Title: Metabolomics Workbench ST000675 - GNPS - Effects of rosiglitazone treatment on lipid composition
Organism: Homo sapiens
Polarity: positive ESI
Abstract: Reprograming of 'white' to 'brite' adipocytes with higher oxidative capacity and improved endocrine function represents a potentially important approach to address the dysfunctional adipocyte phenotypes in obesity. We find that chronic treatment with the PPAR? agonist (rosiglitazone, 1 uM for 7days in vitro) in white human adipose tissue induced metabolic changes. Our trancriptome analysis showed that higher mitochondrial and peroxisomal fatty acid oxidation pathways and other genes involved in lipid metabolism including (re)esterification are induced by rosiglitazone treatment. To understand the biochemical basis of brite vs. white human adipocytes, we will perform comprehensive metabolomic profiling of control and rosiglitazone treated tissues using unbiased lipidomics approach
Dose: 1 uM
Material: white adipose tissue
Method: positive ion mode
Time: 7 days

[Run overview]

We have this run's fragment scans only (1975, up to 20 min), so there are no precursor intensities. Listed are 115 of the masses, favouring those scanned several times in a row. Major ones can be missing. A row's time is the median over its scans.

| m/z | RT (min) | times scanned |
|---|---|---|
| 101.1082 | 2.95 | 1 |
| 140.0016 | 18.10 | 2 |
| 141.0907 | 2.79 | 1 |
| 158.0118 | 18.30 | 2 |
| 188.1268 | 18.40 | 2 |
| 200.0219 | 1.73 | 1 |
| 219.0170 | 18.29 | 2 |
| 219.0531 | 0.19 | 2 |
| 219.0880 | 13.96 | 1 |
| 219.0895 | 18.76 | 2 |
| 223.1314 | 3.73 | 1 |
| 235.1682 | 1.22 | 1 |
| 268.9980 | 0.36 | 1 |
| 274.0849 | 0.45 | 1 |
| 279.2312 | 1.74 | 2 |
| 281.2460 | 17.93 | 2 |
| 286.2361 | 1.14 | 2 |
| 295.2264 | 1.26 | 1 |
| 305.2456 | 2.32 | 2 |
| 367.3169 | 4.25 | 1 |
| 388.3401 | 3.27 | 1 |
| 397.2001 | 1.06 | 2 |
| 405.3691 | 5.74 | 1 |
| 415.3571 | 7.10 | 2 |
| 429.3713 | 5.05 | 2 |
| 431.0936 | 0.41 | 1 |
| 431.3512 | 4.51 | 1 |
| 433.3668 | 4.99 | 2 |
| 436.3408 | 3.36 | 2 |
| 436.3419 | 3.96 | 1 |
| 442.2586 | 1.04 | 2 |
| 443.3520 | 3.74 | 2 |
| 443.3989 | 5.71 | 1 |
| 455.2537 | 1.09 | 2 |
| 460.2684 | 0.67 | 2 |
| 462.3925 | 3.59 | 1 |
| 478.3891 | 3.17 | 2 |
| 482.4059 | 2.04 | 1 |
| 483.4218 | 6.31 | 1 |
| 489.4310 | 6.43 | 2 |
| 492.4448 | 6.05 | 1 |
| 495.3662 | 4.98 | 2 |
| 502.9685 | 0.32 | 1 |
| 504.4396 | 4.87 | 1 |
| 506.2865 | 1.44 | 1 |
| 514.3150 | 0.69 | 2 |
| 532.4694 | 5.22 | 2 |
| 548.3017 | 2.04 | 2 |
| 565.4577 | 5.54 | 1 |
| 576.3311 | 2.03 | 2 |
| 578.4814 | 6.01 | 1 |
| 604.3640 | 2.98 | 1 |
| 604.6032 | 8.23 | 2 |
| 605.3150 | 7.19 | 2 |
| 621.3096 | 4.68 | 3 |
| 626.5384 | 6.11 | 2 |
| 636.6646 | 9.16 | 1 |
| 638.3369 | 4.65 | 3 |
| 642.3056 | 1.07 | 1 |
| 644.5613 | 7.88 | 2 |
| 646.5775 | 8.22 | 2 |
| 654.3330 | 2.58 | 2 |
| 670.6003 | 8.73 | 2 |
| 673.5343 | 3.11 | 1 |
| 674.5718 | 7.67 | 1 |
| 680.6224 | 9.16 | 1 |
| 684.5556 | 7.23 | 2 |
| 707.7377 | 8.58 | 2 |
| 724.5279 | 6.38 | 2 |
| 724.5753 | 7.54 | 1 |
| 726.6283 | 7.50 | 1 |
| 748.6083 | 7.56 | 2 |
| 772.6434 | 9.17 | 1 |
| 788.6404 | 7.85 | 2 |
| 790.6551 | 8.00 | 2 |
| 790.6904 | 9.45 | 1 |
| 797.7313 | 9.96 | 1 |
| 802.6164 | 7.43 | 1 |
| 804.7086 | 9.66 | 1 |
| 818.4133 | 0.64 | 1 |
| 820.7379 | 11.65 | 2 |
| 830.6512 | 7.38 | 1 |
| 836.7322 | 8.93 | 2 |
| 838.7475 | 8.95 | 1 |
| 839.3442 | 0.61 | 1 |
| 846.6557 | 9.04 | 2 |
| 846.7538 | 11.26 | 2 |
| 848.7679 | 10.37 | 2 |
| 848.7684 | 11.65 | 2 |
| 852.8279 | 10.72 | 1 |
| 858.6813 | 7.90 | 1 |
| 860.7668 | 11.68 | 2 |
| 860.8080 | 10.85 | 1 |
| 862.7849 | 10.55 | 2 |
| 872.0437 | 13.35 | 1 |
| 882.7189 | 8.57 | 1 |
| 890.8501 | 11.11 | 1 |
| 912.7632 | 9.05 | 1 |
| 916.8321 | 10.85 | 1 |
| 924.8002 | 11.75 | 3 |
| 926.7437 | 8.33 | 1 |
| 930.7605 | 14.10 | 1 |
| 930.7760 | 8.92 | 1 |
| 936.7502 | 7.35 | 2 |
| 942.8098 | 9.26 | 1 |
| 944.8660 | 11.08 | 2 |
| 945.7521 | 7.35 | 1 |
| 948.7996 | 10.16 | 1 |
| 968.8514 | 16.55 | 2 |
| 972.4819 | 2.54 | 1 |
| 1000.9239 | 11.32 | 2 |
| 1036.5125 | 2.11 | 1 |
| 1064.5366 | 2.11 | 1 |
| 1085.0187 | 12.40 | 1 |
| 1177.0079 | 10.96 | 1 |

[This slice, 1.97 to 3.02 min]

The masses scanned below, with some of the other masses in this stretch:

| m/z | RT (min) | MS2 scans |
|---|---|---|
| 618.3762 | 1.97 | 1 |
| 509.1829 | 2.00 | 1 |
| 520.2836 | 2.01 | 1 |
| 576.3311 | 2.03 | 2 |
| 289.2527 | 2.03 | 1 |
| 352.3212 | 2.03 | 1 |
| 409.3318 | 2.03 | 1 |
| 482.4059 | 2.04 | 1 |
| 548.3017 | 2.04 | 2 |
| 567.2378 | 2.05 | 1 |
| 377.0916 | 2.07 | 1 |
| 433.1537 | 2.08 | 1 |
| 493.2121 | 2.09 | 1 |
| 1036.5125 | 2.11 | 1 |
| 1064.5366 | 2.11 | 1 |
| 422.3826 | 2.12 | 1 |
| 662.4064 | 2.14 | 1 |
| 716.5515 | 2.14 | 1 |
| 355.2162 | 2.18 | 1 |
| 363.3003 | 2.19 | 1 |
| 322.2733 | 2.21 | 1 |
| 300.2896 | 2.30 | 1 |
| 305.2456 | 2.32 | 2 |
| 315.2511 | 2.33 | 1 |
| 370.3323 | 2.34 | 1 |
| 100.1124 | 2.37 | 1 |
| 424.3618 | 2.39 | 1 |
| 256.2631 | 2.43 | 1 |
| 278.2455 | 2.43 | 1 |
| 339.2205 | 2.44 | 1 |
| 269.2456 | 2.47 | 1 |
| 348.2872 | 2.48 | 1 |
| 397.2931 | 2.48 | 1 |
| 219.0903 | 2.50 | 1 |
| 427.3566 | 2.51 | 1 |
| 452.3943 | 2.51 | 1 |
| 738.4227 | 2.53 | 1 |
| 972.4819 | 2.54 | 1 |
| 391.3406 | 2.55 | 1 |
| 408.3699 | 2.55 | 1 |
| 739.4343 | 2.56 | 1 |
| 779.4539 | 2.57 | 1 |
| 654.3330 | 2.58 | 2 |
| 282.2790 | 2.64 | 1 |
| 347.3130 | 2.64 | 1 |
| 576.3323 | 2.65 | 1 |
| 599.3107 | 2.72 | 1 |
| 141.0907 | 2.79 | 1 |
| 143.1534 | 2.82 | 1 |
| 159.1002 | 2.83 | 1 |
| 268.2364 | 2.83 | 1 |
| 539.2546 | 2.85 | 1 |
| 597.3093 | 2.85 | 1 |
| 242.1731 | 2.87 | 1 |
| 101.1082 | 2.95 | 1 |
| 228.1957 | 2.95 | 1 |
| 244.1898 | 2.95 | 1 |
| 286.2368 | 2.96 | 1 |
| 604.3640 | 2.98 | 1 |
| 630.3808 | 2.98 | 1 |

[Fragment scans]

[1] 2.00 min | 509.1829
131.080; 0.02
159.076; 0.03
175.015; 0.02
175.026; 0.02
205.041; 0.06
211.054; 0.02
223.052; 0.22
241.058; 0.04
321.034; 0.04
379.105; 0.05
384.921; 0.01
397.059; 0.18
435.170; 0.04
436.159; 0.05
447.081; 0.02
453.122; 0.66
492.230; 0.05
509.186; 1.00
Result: Reads as metal adduct ion.

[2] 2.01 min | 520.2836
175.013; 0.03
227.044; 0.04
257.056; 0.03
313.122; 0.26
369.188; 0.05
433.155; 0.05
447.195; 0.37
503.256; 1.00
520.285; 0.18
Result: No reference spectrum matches. Formula candidates: C27H42N3O5S+ 0.37; C21H43N3NaO10+ 0.17. Neutral losses: NH3 to 503.256.

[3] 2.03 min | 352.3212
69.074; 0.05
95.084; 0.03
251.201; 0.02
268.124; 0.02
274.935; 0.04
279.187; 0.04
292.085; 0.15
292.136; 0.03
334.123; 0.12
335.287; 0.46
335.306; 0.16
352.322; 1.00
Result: Ion formula probably C22H42NO2+. This scan alone may not settle the call.

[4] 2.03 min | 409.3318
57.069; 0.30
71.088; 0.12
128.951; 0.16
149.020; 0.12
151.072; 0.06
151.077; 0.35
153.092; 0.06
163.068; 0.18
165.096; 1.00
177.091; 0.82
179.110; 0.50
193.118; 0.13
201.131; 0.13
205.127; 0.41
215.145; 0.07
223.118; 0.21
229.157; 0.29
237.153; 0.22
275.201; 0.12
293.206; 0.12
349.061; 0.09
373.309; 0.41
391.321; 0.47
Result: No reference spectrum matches. No confident formula. Neutral losses: H2O to 391.321. Small ions: 57.069 C4H9+.

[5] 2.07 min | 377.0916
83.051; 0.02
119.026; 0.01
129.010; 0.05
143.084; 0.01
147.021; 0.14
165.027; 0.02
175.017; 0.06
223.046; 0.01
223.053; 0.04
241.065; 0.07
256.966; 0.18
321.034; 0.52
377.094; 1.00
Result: Reads as iron adduct ion (FeC17H23NO5+).

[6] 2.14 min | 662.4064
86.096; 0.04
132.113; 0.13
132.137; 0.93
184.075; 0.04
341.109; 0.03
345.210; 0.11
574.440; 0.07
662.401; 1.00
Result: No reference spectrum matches. No confident formula. Small ions: 132.137 C7H18NO+, 132.113 C5H14N3O+.

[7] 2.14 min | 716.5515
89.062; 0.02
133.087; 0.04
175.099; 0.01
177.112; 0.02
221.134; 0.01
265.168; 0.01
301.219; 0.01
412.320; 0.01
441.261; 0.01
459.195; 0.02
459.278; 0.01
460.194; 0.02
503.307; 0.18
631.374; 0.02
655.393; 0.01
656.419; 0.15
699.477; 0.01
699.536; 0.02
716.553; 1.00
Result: [M+NH4]+ of C36H74O12; a weak lead is CCCCCCCCCCCCCCOCCOCCOCCOCCOCCOCCOCCOCCOCCOCCOCCO or something close to it. This scan alone may not settle the call.
Peaks:
716.553: C36H78NO12+ (precursor)
503.307: C22H47O12+
459.278: C20H43O11+
221.134: C17H17+
177.112: C8H17O4+
133.087: C6H13O3+

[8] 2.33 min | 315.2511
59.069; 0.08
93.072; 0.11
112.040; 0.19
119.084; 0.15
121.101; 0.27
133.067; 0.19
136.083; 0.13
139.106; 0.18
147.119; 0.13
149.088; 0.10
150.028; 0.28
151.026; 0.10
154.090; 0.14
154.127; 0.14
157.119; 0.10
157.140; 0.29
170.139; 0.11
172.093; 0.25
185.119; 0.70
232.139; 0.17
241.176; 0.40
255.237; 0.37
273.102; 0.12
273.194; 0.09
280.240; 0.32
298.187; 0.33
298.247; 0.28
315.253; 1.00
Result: Ion formula probably C18H35O4+. This spectrum alone may not be enough to confirm it.

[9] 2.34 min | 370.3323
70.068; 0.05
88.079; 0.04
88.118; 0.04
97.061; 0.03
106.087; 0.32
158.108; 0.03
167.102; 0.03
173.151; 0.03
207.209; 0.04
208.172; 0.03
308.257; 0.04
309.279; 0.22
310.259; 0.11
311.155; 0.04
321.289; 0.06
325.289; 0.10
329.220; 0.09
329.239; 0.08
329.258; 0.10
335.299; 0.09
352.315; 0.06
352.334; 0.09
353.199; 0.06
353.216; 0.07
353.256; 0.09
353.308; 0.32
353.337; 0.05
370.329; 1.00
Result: Ion formula C22H44NO3+; adduct and structure open.

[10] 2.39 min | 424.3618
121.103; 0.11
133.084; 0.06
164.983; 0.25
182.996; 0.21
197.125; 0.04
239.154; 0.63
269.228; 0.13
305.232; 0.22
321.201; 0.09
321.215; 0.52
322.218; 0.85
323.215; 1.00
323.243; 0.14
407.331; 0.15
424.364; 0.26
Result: Ion formula probably C22H50NO6+. This spectrum alone may not be enough to confirm it. Much of the strong signal is not assigned to this ion.

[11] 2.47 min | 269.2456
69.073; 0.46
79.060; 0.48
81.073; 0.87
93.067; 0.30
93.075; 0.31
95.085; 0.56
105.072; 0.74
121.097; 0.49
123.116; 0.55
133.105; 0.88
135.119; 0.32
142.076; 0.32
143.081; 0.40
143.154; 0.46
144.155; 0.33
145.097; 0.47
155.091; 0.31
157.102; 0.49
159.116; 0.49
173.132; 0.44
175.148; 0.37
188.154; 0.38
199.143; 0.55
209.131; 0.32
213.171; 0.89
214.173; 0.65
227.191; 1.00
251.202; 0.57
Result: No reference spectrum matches. No confident formula.

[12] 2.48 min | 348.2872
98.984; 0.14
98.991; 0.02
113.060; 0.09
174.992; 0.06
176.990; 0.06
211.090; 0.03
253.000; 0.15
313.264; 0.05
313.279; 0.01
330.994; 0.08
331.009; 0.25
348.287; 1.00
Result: Ion formula probably C20H39NNaO2+. This ion alone may not settle the call.

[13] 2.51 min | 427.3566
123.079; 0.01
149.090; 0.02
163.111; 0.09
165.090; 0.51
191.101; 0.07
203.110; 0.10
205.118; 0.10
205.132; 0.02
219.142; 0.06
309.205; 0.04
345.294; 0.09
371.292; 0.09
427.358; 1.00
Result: Ion formula probably C29H47O2+.

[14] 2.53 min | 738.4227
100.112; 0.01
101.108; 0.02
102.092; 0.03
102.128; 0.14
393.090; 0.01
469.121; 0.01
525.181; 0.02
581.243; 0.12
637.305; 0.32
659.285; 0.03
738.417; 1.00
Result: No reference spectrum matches. No confident formula. Small ions: 102.128 C6H16N+, 102.092 C5H12NO+, 101.108 C5H13N2+.

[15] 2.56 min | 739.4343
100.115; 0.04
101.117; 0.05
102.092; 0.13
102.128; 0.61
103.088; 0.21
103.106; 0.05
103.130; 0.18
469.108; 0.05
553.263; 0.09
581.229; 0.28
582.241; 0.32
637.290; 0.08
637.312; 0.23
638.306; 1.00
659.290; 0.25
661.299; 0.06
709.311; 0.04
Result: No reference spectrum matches. No confident formula. Small ions: 103.088 C4H11N2O+, 102.128 C6H16N+.

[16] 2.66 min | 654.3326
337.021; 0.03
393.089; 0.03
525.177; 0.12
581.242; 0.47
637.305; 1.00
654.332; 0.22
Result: Ion formula probably C33H54NO8P2+.
Peaks:
654.332: C33H54NO8P2+ (precursor)
637.305: C33H51O8P2+ (loss of NH3)
581.242: C29H43O8P2+ (loss of C4H11N)
525.177: C25H35O8P2+
Ranked candidates for C33H50O8P2 [M+NH4]+:
CC(C)(C)c1ccc(OP2(=O)OCC3(CO2)COP(=O)(Oc2ccc(C(C)(C)C)cc2C(C)(C)C)OC3)c(C(C)(C)C)c1 (38%)
none of these (62%)

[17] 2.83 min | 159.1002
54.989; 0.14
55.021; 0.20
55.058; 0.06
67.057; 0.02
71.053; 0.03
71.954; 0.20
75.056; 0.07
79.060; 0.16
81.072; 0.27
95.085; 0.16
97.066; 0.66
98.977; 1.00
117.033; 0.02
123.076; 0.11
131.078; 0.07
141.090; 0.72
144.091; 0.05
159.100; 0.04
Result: Ion C8H15O3+, likely [M+H]+ of C8H14O3; structure open.

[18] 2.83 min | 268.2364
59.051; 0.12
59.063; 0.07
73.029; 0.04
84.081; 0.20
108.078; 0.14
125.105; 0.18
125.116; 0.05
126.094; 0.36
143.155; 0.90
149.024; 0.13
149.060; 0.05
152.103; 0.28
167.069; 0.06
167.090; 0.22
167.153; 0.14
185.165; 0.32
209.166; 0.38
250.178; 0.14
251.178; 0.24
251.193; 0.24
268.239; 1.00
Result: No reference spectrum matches. No confident formula. Small ions: 143.155 C8H19N2+, 84.081 C5H10N+. Possible markers: 84.081 (lysine or pipecolate immonium).

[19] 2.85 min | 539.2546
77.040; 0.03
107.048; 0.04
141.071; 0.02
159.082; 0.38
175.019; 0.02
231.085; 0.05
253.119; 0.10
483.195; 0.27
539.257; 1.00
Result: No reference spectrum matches. No confident formula. Neutral losses: C4H8 to 483.195. Small ions: 141.071 C11H9+, 77.040 C6H5+.

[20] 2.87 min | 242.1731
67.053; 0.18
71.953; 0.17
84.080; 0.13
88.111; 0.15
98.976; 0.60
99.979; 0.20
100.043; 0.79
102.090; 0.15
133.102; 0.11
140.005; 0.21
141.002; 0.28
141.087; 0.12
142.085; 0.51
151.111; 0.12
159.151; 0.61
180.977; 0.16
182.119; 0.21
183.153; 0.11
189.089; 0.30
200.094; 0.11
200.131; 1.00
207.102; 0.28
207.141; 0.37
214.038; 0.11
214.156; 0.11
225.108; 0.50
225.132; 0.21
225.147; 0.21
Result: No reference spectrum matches. No confident formula. Neutral losses: NH3 to 225.147, C3H9NO2 to 151.111. Small ions: 88.111 C5H14N+, 84.080 C5H10N+.

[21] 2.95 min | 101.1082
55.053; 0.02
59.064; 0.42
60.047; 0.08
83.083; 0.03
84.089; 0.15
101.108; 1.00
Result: Ion formula probably C5H13N2+. May be an in-source fragment.

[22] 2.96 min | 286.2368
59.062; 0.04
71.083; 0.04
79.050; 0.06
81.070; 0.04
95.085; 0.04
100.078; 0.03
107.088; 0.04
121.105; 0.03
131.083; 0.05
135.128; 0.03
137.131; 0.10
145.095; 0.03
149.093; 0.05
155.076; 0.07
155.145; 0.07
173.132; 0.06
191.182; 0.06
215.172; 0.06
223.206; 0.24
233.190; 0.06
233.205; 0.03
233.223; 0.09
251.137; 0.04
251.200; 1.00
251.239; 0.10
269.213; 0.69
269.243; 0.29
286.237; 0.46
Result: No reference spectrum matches. Formula candidates: C16H32NO3+ 0.92. If right, neutral C16H31NO3, [M+H]+. Under C16H32NO3+: peaks explained: 269.213 C16H29O3+, 251.200 C16H27O2+, 233.190 C16H25O+, 223.206 C15H27O+, 173.132 C13H17+, 137.131 C10H17+, 95.085 C7H11+. Neutral losses: NH3 to 269.213, H2O + NH3 to 251.200.

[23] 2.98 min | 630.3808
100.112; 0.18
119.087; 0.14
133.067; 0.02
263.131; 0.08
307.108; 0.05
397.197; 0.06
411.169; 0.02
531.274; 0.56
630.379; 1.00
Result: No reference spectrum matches. No confident formula. Small ions: 119.087 C9H11+, 100.112 C6H14N+.

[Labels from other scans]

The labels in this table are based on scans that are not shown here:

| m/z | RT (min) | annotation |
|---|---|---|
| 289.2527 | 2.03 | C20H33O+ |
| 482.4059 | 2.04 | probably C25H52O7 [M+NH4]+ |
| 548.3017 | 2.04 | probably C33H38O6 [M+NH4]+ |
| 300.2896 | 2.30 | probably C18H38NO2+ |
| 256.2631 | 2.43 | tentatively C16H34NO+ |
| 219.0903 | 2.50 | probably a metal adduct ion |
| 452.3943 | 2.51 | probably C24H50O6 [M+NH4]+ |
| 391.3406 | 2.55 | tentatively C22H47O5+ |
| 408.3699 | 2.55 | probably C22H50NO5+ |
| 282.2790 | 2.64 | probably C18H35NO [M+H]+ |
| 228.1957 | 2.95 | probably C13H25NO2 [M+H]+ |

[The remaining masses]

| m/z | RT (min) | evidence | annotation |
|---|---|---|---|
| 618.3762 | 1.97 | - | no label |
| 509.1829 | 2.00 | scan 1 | probably a metal adduct ion |
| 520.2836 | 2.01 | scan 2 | no label |
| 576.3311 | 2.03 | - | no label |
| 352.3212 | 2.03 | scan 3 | tentatively C22H42NO2+ |
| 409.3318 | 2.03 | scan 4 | no label |
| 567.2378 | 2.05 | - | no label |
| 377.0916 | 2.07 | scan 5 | probably an iron adduct ion |
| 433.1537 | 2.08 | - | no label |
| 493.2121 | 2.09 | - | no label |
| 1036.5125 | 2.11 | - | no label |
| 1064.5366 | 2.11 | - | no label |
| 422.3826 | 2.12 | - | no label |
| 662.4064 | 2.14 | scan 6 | no label |
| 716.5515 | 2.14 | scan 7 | tentatively CCCCCCCCCCCCCCOCCOCCOCCOCCOCCOCCOCCOCCOCCOCCOCCO or an isomer, C36H74O12 [M+NH4]+, usually a lab contaminant |
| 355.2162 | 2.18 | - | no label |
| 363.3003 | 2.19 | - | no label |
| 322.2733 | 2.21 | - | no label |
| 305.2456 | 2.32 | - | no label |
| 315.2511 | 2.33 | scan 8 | tentatively C18H35O4+ |
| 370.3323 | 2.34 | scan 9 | probably C22H44NO3+ |
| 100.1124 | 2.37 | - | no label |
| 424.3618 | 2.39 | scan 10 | tentatively C22H50NO6+ (the spectrum may be mixed) |
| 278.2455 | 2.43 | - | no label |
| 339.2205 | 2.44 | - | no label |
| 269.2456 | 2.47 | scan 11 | no label |
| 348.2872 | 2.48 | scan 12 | tentatively C20H39NNaO2+ |
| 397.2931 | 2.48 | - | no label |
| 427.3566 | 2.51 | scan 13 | tentatively C29H47O2+ |
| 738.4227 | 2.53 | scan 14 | no label |
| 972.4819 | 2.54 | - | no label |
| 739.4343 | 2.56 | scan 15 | no label |
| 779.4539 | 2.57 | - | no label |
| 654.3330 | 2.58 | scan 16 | tentatively C33H54NO8P2+ |
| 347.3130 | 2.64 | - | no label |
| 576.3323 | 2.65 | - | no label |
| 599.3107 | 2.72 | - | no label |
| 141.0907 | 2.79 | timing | probably [M+H-H2O]+ of the molecule that gives 159.1002 (C8H14O3) |
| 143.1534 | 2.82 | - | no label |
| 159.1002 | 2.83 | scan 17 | probably C8H14O3 [M+H]+ |
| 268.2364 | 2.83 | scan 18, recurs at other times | no label (perhaps background, or a peak's tail) |
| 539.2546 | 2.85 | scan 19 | no label |
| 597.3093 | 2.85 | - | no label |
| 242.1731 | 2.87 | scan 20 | no label |
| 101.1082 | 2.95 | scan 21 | tentatively C5H13N2+ |
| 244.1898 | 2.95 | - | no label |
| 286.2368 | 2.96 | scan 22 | no label |
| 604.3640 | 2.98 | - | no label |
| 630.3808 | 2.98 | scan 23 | no label |

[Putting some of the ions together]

- At 2.83 min, 2 masses probably come from one molecule, C8H14O3: 159.1002 [M+H]+ and 141.0907 [M+H-H2O]+.